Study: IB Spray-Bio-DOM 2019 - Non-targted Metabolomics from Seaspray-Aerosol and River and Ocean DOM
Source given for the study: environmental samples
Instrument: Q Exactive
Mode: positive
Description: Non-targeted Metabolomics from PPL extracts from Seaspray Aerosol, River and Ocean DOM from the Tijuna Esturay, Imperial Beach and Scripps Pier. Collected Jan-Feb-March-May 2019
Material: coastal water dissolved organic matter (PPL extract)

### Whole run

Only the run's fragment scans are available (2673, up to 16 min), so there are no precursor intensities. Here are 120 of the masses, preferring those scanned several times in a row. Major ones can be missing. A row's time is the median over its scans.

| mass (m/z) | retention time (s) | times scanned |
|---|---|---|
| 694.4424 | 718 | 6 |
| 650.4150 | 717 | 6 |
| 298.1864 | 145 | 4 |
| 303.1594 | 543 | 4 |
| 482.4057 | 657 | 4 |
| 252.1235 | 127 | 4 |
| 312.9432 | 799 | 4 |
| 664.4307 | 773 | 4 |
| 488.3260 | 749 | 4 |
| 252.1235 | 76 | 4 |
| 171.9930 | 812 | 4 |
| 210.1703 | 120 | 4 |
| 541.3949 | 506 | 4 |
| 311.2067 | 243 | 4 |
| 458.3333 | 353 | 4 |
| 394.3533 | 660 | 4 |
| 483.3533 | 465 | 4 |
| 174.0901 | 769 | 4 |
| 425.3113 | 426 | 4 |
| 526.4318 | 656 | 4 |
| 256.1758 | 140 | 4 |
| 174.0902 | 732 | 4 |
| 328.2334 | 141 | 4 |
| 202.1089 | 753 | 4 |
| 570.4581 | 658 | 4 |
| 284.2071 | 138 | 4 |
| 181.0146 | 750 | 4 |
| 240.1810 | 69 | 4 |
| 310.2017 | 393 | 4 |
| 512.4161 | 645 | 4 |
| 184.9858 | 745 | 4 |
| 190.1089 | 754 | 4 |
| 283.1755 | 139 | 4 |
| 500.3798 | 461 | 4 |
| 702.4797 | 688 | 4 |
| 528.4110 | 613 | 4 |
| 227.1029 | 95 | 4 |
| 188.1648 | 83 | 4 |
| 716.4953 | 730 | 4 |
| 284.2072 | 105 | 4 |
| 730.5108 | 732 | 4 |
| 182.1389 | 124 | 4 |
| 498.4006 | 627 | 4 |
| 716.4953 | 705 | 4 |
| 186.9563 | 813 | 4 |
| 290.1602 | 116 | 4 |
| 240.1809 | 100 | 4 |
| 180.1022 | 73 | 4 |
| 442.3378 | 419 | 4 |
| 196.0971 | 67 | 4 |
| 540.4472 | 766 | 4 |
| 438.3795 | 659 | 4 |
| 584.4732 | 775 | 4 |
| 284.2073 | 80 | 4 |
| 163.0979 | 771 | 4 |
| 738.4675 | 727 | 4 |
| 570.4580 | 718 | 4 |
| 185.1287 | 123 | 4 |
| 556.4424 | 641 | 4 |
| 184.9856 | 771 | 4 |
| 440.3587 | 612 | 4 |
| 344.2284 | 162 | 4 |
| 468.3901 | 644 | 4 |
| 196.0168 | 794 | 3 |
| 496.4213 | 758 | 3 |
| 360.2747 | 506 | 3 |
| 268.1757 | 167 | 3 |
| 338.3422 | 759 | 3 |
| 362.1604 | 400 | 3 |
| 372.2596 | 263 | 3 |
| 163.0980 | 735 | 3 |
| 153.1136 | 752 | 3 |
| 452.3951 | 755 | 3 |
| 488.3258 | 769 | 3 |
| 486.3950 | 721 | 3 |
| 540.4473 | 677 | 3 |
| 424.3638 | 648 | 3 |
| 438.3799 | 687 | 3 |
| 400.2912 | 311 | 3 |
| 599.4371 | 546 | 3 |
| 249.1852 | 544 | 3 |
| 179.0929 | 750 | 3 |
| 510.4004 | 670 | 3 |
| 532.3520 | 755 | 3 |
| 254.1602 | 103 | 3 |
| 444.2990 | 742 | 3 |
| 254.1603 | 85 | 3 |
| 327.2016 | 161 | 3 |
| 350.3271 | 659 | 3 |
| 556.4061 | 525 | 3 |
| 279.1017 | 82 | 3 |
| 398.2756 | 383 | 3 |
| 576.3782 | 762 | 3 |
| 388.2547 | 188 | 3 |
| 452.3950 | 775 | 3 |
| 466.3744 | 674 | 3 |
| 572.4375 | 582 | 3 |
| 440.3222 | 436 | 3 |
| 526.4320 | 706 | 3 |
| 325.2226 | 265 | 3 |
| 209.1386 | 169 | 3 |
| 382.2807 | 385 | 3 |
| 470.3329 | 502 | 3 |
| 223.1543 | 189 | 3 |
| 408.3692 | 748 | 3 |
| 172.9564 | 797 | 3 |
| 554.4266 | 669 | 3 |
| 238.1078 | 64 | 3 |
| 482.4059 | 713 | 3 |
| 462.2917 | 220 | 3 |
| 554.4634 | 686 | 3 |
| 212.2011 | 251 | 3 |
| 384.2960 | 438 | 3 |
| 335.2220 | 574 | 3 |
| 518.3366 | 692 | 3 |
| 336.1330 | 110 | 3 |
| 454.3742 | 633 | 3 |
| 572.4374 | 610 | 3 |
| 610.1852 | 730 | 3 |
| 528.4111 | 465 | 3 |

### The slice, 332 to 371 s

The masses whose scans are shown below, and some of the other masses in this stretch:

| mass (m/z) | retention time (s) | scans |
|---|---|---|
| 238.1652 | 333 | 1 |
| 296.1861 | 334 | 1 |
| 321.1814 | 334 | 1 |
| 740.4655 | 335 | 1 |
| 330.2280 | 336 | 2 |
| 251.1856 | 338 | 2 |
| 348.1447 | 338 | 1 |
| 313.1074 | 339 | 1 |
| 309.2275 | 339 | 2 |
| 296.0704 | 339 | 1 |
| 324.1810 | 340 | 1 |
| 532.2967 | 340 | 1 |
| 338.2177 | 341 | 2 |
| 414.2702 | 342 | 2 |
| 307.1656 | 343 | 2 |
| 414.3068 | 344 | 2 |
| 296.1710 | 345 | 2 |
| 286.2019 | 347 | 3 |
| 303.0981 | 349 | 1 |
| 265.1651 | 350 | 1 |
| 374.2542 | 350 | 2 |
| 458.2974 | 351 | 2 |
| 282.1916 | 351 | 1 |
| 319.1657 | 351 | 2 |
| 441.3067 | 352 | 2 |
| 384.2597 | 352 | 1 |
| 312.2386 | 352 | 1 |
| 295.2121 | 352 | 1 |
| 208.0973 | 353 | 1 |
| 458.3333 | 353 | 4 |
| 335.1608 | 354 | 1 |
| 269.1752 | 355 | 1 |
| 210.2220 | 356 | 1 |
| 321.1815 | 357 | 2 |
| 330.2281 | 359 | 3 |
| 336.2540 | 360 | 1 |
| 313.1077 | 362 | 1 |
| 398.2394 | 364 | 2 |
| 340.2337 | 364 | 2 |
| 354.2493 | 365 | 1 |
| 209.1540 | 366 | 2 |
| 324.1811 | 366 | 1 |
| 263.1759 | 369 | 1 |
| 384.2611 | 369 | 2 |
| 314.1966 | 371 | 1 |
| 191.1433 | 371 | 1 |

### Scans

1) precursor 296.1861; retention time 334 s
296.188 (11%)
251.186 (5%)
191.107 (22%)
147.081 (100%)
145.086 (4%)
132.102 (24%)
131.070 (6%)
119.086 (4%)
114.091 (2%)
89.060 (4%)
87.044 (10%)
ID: Likely formula C16H25NO4 ([M+H]+, ion C16H26NO4+). Confidence 0.88. Likely class: Benzene and substituted derivatives.
Ranked candidates for C16H25NO4 [M+H]+: Cc1cc(C)c(C(=O)OCCN(CCO)CCO)c(C)c1 (in silico) (0.19); none of these (0.81)
Peak formulas, by exact mass: m/z 87.044 C4H7O2+; m/z 131.070 C6H11O3+; m/z 132.102 C6H14NO2+; m/z 145.086 C7H13O3+; m/z 147.081 C10H11O+; m/z 191.107 C12H15O2+; m/z 296.188 precursor

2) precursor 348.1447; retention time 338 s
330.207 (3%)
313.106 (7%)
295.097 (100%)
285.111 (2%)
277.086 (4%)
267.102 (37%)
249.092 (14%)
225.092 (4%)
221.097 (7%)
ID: Likely formula C18H18O6 ([M+NH4]+, ion C18H22NO6+). Confidence 0.98.
Ranked candidates for C18H18O6 [M+NH4]+: O=C(O)CCc1ccc(O)c(-c2cc(CCC(=O)O)ccc2O)c1 (0.09); 2,2-bis(3-hydroxyphenyl)hexanedioic acid, O=C(O)CCCC(C(=O)O)(c1cccc(O)c1)c1cccc(O)c1 (0.04); O=C(O)CCc1cccc(O)c1-c1c(O)cccc1CCC(=O)O (in silico) (0.03); none of these (0.84)
Peak formulas, by exact mass: m/z 221.097 C16H13O+; m/z 249.092 C17H13O2+; m/z 267.102 C17H15O3+; m/z 277.086 C18H13O3+; m/z 295.097 C18H15O4+ (2 H2O + NH3 lost)

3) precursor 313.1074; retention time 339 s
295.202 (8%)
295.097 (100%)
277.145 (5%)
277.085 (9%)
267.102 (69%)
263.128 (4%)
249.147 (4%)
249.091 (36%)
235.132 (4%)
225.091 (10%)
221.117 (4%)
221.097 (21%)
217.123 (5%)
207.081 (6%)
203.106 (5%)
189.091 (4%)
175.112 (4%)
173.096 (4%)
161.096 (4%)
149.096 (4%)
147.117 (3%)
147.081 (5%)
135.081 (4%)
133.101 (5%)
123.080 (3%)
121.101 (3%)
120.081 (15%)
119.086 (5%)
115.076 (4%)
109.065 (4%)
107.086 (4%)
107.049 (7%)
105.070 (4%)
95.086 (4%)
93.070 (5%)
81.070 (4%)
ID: Comes out with scan 2, and the two masses fit one molecule, C18H18O6, as [M+NH4]+ there and [M+H-H2O]+ here. So this ion is probably C18H17O5+.
Peak formulas, by exact mass: m/z 81.070 C6H9+; m/z 93.070 C7H9+; m/z 95.086 C7H11+; m/z 105.070 C8H9+; m/z 107.049 C7H7O+; m/z 107.086 C8H11+; m/z 115.076 C6H11O2+; m/z 119.086 C9H11+; m/z 133.101 C10H13+; m/z 147.081 C10H11O+; m/z 161.096 C11H13O+; m/z 173.096 C12H13O+; m/z 207.081 C15H11O+; m/z 221.097 C16H13O+ (C2H4O4 lost); m/z 225.091 C15H13O2+ (C3H4O3 lost); m/z 249.091 C17H13O2+ (CH2O2 + H2O lost); m/z 267.102 C17H15O3+ (CH2O2 lost); m/z 295.097 C18H15O4+ (H2O lost)

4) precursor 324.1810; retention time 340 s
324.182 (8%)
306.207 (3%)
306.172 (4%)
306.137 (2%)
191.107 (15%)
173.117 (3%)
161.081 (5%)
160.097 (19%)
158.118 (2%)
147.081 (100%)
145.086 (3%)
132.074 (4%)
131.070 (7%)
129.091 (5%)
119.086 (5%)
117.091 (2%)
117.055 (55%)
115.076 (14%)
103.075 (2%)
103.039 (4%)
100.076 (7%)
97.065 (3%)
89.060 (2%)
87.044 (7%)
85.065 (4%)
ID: Composition C17H26NO5+; not identified further. Confidence 0.94.
Peak formulas, by exact mass: m/z 85.065 C5H9O+; m/z 87.044 C4H7O2+; m/z 100.076 C5H10NO+; m/z 115.076 C6H11O2+; m/z 117.055 C5H9O3+; m/z 119.086 C9H11+; m/z 129.091 C7H13O2+; m/z 131.070 C6H11O3+; m/z 147.081 C10H11O+; m/z 160.097 C7H14NO3+; m/z 161.081 C7H13O4+; m/z 191.107 C12H15O2+; m/z 324.182 precursor

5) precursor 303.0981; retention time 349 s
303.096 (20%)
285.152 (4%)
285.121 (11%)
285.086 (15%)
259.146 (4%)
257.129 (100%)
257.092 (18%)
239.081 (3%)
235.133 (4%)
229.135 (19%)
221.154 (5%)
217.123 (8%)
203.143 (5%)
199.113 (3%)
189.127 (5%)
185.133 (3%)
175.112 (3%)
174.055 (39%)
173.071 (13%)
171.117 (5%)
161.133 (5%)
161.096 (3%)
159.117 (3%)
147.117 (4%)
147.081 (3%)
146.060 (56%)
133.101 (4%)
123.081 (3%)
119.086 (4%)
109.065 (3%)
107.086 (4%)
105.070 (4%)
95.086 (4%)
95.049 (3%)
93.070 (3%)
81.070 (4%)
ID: Precursor loses CH2O2 to 257.092, C5H7NO3 to 174.055. By mass alone: 161.133 C12H17+. Formula: undetermined. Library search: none.

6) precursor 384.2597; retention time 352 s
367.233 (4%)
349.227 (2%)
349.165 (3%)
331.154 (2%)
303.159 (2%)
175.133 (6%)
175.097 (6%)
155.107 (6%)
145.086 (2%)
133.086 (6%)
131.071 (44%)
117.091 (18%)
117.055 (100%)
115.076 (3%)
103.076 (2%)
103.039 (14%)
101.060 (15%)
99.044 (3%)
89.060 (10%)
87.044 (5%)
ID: Likely formula C17H34O8 ([M+NH4]+, ion C17H38NO8+). Confidence 0.97. Likely class: Carboxylic acids and derivatives.
Peak formulas, by exact mass: m/z 87.044 C4H7O2+; m/z 89.060 C4H9O2+; m/z 101.060 C5H9O2+; m/z 103.039 C4H7O3+; m/z 117.055 C5H9O3+; m/z 117.091 C6H13O2+; m/z 131.071 C6H11O3+; m/z 133.086 C6H13O3+; m/z 155.107 C9H15O2+; m/z 175.097 C8H15O4+; m/z 175.133 C9H19O3+

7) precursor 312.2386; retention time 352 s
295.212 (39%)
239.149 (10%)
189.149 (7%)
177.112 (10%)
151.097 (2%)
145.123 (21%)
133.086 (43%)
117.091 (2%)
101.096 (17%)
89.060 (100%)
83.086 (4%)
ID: [M+NH4]+ of C14H30O6, probably 2-[2-[2-[2-(2-butoxyethoxy)ethoxy]ethoxy]ethoxy]ethanol, CCCCOCCOCCOCCOCCOCCO. Confidence 0.73. Likely class: Organooxygen compounds.
Ranked candidates for C14H30O6 [M+NH4]+: 2-[2-[2-[2-(2-butoxyethoxy)ethoxy]ethoxy]ethoxy]ethanol, CCCCOCCOCCOCCOCCOCCO (0.73); none of these (0.27)
Peak formulas, by exact mass: m/z 83.086 C6H11+; m/z 89.060 C4H9O2+; m/z 101.096 C6H13O+; m/z 133.086 C6H13O3+; m/z 145.123 C8H17O2+; m/z 239.149 C10H23O6+ (C4H11N lost); m/z 295.212 C14H31O6+ (NH3 lost)

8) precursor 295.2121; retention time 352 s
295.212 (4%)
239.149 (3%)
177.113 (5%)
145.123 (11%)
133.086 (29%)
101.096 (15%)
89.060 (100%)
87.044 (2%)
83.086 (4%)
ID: Appears at about the same time as scan 7, and together they fit one molecule, C14H30O6, as [M+NH4]+ there and [M+H]+ here. That would make the ion C14H31O6+.
Peak formulas, by exact mass: m/z 89.060 C4H9O2+; m/z 101.096 C6H13O+; m/z 133.086 C6H13O3+; m/z 145.123 C8H17O2+; m/z 177.113 C8H17O4+; m/z 295.212 precursor

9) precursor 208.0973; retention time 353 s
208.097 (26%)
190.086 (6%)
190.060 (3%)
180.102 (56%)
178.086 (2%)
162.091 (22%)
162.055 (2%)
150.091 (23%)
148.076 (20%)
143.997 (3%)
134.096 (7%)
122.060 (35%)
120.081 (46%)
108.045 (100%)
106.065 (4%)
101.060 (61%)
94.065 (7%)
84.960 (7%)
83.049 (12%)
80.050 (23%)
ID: Composition C11H14NO3+; not identified further. Confidence 0.99.
Ranked candidates: 5-[2-formyl-5-(hydroxymethyl)pyrrol-1-yl]pentanoic acid, O=Cc1ccc(CO)n1CCCCC(=O)O as [M+H-H2O]+ (in silico) (0.06); CC(C)C1C(=O)OCc2ccc(C=O)n21 as [M+H]+ (0.06); CC(CC(=O)O)Cn1c(C=O)ccc1CO as [M+H-H2O]+ (in silico) (0.03); none of these (0.85)
Peak formulas, by exact mass: m/z 80.050 C5H6N+; m/z 83.049 C5H7O+; m/z 94.065 C6H8N+; m/z 101.060 C5H9O2+; m/z 106.065 C7H8N+; m/z 108.045 C6H6NO+; m/z 120.081 C8H10N+ (C3H4O3 lost); m/z 122.060 C7H8NO+ (C4H6O2 lost); m/z 134.096 C9H12N+ (C2H2O3 lost); m/z 148.076 C9H10NO+ (C2H4O2 lost); m/z 150.091 C9H12NO+ (C2H2O2 lost); m/z 162.091 C10H12NO+ (CH2O2 lost); m/z 180.102 C10H14NO2+ (CO lost); m/z 190.086 C11H12NO2+ (H2O lost); m/z 208.097 precursor

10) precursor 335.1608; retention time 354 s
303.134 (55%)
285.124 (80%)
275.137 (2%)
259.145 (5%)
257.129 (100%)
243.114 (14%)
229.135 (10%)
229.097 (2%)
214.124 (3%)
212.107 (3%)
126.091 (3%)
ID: Likely formula C17H22N2O5 ([M+H]+, ion C17H23N2O5+). Confidence 0.93.
Peak formulas, by exact mass: m/z 243.114 C14H15N2O2+ (C3H8O3 lost); m/z 257.129 C15H17N2O2+ (C2H6O3 lost); m/z 259.145 C15H19N2O2+ (C2H4O3 lost); m/z 285.124 C16H17N2O3+; m/z 303.134 C16H19N2O4+ (CH4O lost)

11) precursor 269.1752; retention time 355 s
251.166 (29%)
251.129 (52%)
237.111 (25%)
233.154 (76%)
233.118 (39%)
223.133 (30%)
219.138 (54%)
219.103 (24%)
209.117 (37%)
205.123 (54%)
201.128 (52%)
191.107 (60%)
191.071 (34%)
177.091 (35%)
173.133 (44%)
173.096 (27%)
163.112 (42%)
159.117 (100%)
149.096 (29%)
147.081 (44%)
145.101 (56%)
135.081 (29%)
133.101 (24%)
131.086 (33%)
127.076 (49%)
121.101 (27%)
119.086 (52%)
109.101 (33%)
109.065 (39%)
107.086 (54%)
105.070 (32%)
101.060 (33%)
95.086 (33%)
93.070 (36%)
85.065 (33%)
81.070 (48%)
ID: Composition C15H25O4+; not identified further. Confidence 1.00.
Peak formulas, by exact mass: m/z 81.070 C6H9+; m/z 85.065 C5H9O+; m/z 93.070 C7H9+; m/z 95.086 C7H11+; m/z 101.060 C5H9O2+; m/z 105.070 C8H9+; m/z 107.086 C8H11+; m/z 109.065 C7H9O+; m/z 109.101 C8H13+; m/z 119.086 C9H11+; m/z 121.101 C9H13+; m/z 127.076 C7H11O2+; m/z 131.086 C10H11+; m/z 133.101 C10H13+; m/z 135.081 C9H11O+; m/z 145.101 C11H13+; m/z 147.081 C10H11O+; m/z 149.096 C10H13O+; m/z 159.117 C12H15+; m/z 163.112 C11H15O+; m/z 173.096 C12H13O+; m/z 173.133 C13H17+; m/z 191.107 C12H15O2+; m/z 201.128 C14H17O+; m/z 205.123 C13H17O2+; m/z 209.117 C12H17O3+ (C3H8O lost); m/z 219.138 C14H19O2+; m/z 223.133 C13H19O3+ (C2H6O lost); m/z 233.154 C15H21O2+ (2 H2O lost); m/z 251.166 C15H23O3+ (H2O lost)

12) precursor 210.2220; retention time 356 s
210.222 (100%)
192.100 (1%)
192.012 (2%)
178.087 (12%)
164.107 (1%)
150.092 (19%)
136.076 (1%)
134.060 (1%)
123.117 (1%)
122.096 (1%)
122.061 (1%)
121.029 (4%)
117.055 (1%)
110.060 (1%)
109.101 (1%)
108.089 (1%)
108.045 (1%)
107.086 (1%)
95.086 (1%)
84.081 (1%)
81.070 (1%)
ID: By mass alone: 95.086 C7H11+. Formula: undetermined. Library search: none.

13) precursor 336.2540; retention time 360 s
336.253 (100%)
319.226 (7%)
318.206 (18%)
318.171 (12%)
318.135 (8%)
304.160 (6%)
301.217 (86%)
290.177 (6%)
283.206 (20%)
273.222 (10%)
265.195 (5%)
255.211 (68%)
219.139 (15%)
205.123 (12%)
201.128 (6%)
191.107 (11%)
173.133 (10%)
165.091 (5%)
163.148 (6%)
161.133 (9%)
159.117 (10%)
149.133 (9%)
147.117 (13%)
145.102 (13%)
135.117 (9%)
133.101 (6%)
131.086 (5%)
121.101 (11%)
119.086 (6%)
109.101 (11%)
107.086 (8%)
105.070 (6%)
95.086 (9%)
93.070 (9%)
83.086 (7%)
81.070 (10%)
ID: Composition C20H34NO3+; not identified further. Confidence 1.00.
Peak formulas, by exact mass: m/z 81.070 C6H9+; m/z 83.086 C6H11+; m/z 93.070 C7H9+; m/z 95.086 C7H11+; m/z 105.070 C8H9+; m/z 107.086 C8H11+; m/z 109.101 C8H13+; m/z 119.086 C9H11+; m/z 121.101 C9H13+; m/z 131.086 C10H11+; m/z 133.101 C10H13+; m/z 135.117 C10H15+; m/z 145.102 C11H13+; m/z 147.117 C11H15+; m/z 149.133 C11H17+; m/z 159.117 C12H15+; m/z 161.133 C12H17+; m/z 163.148 C12H19+; m/z 165.091 C10H13O2+; m/z 173.133 C13H17+; m/z 191.107 C12H15O2+; m/z 205.123 C13H17O2+; m/z 219.139 C14H19O2+; m/z 255.211 C19H27+; m/z 265.195 C20H25+; m/z 273.222 C19H29O+ (CH5NO2 lost); m/z 283.206 C20H27O+ (2 H2O + NH3 lost); m/z 301.217 C20H29O2+ (H2O + NH3 lost); m/z 336.253 precursor

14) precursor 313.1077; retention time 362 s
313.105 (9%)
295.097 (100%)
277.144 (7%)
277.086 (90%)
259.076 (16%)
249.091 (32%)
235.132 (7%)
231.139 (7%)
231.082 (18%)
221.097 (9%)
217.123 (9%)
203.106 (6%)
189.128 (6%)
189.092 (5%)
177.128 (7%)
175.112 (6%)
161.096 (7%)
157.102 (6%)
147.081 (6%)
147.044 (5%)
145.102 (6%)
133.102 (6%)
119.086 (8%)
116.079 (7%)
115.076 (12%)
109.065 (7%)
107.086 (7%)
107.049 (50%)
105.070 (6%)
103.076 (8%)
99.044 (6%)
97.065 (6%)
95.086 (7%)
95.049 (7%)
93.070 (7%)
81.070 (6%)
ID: Composition C18H17O5+; not identified further. Confidence 1.00.
Peak formulas, by exact mass: m/z 81.070 C6H9+; m/z 93.070 C7H9+; m/z 95.049 C6H7O+; m/z 95.086 C7H11+; m/z 97.065 C6H9O+; m/z 99.044 C5H7O2+; m/z 105.070 C8H9+; m/z 107.049 C7H7O+; m/z 107.086 C8H11+; m/z 109.065 C7H9O+; m/z 115.076 C6H11O2+; m/z 119.086 C9H11+; m/z 133.102 C10H13+; m/z 145.102 C11H13+; m/z 147.044 C9H7O2+; m/z 147.081 C10H11O+; m/z 157.102 C12H13+; m/z 161.096 C11H13O+; m/z 189.092 C12H13O2+; m/z 221.097 C16H13O+ (C2H4O4 lost); m/z 231.082 C17H11O+; m/z 249.091 C17H13O2+ (CH2O2 + H2O lost); m/z 259.076 C18H11O2+ (3 H2O lost); m/z 277.086 C18H13O3+ (2 H2O lost); m/z 295.097 C18H15O4+ (H2O lost); m/z 313.105 precursor

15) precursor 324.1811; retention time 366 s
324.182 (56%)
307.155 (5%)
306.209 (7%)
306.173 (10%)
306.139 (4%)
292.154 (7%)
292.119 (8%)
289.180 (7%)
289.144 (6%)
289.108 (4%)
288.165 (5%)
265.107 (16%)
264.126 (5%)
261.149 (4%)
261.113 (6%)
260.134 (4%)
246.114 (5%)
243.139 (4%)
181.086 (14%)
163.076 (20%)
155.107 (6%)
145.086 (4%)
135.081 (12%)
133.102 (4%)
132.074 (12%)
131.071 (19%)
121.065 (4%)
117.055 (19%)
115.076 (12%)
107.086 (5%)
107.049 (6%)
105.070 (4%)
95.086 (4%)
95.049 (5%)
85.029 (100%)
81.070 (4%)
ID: Composition C17H26NO5+; not identified further. Confidence 0.99.
Peak formulas, by exact mass: m/z 85.029 C4H5O2+; m/z 95.049 C6H7O+; m/z 95.086 C7H11+; m/z 107.049 C7H7O+; m/z 107.086 C8H11+; m/z 115.076 C6H11O2+; m/z 117.055 C5H9O3+; m/z 121.065 C8H9O+; m/z 131.071 C6H11O3+; m/z 135.081 C9H11O+; m/z 145.086 C7H13O3+; m/z 155.107 C9H15O2+; m/z 163.076 C10H11O2+; m/z 181.086 C10H13O3+; m/z 261.113 C15H17O4+; m/z 265.107 C14H17O5+ (C3H9N lost); m/z 289.144 C17H21O4+ (H2O + NH3 lost); m/z 292.154 C16H22NO4+ (CH4O lost); m/z 307.155 C17H23O5+ (NH3 lost); m/z 324.182 precursor

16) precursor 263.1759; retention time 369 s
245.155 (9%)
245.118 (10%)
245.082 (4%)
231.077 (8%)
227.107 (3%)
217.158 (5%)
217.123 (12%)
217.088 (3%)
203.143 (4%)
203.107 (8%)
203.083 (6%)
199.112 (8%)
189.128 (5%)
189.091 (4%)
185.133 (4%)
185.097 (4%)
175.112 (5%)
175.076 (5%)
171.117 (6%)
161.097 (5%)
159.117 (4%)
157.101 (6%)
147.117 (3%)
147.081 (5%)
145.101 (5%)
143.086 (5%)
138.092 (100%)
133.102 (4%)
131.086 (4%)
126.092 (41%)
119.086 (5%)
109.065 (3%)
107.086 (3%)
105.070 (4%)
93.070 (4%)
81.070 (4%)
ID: Tentative composition C15H23N2O2+. The call may need more than this one scan. Confidence 0.70.
Peak formulas, by exact mass: m/z 93.070 C7H9+; m/z 105.070 C8H9+; m/z 119.086 C9H11+; m/z 126.092 C7H12NO+; m/z 133.102 C10H13+; m/z 138.092 C8H12NO+; m/z 143.086 C11H11+; m/z 145.101 C11H13+; m/z 147.081 C10H11O+; m/z 157.101 C12H13+; m/z 161.097 C11H13O+; m/z 171.117 C13H15+ (C2H8N2O2 lost); m/z 175.076 C11H11O2+ (C4H12N2 lost); m/z 175.112 C12H15O+ (C3H8N2O lost); m/z 189.128 C13H17O+ (C2H6N2O lost); m/z 199.112 C14H15O+; m/z 203.107 C13H15O2+ (C2H8N2 lost); m/z 217.123 C14H17O2+ (CH6N2 lost)

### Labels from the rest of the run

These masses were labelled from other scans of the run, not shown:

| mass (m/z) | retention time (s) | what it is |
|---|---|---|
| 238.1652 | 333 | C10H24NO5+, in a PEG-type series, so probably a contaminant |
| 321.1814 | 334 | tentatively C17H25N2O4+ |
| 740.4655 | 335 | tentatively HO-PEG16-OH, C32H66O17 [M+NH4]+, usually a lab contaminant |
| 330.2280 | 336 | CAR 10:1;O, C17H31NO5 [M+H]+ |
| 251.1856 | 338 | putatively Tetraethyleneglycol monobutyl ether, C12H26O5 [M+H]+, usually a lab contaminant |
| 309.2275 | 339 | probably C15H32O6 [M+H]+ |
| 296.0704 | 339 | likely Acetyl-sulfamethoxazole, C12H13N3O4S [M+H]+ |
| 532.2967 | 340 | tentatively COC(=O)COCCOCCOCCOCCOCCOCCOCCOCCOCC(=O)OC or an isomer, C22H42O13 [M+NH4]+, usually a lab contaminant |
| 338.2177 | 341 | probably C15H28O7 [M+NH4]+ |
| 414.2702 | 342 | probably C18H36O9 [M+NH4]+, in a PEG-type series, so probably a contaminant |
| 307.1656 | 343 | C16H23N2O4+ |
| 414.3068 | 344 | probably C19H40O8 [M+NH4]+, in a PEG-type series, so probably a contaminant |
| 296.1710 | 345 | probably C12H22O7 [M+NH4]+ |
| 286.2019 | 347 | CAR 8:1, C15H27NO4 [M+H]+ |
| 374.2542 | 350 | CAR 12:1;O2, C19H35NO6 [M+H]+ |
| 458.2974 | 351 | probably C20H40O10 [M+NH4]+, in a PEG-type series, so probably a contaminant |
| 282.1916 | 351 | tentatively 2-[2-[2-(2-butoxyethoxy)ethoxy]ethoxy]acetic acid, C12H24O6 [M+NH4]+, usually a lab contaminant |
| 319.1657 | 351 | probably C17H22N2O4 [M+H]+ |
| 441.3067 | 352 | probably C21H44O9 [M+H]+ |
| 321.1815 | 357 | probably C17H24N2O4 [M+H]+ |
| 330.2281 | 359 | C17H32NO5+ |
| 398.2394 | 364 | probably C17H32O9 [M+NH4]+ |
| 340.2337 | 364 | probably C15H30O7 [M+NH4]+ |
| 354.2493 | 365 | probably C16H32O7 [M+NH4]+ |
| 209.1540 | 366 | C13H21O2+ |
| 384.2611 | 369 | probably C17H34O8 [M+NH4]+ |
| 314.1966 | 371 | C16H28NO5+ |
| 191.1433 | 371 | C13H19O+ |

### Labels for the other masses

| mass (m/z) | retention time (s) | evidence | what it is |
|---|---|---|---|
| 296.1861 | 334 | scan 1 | probably C16H25NO4 [M+H]+ |
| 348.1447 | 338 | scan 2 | probably C18H18O6 [M+NH4]+ |
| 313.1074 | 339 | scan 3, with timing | probably [M+H-H2O]+ of the molecule that gives 348.1447 (C18H18O6) |
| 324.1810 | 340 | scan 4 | C17H26NO5+ |
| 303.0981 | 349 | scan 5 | unlabelled |
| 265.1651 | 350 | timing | probably [M+H]+ of the molecule that gives 282.1916 (C12H24O6), usually a lab contaminant |
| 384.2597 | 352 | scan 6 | probably C17H34O8 [M+NH4]+ |
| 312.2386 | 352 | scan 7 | likely 2-[2-[2-[2-(2-butoxyethoxy)ethoxy]ethoxy]ethoxy]ethanol, C14H30O6 [M+NH4]+, usually a lab contaminant |
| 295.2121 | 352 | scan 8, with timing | probably [M+H]+ of the molecule that gives 312.2386 (C14H30O6), usually a lab contaminant |
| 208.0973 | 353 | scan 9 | C11H14NO3+ |
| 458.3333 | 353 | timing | probably [M+NH4]+ of the molecule that gives 441.3067 (C21H44O9) |
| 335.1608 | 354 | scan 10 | probably C17H22N2O5 [M+H]+ |
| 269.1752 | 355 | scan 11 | C15H25O4+ |
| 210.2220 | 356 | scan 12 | unlabelled |
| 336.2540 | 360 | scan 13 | C20H34NO3+ |
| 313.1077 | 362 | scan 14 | C18H17O5+ |
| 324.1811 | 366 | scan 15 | C17H26NO5+ |
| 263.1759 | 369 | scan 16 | tentatively C15H23N2O2+ |

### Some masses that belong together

- At 338 s, 2 masses probably come from one molecule, C18H18O6: 348.1447 [M+NH4]+ and 313.1074 [M+H-H2O]+.
- At 351 s, 2 masses probably come from one molecule, tentatively 2-[2-[2-(2-butoxyethoxy)ethoxy]ethoxy]acetic acid (C12H24O6), usually a lab contaminant: 282.1916 [M+NH4]+ and 265.1651 [M+H]+.
- At 352 s, 2 masses probably come from one molecule, C21H44O9: 441.3067 [M+H]+ and 458.3333 [M+NH4]+.
- At 352 s, 2 masses probably come from one molecule, likely 2-[2-[2-[2-(2-butoxyethoxy)ethoxy]ethoxy]ethoxy]ethanol (C14H30O6), usually a lab contaminant: 312.2386 [M+NH4]+ and 295.2121 [M+H]+.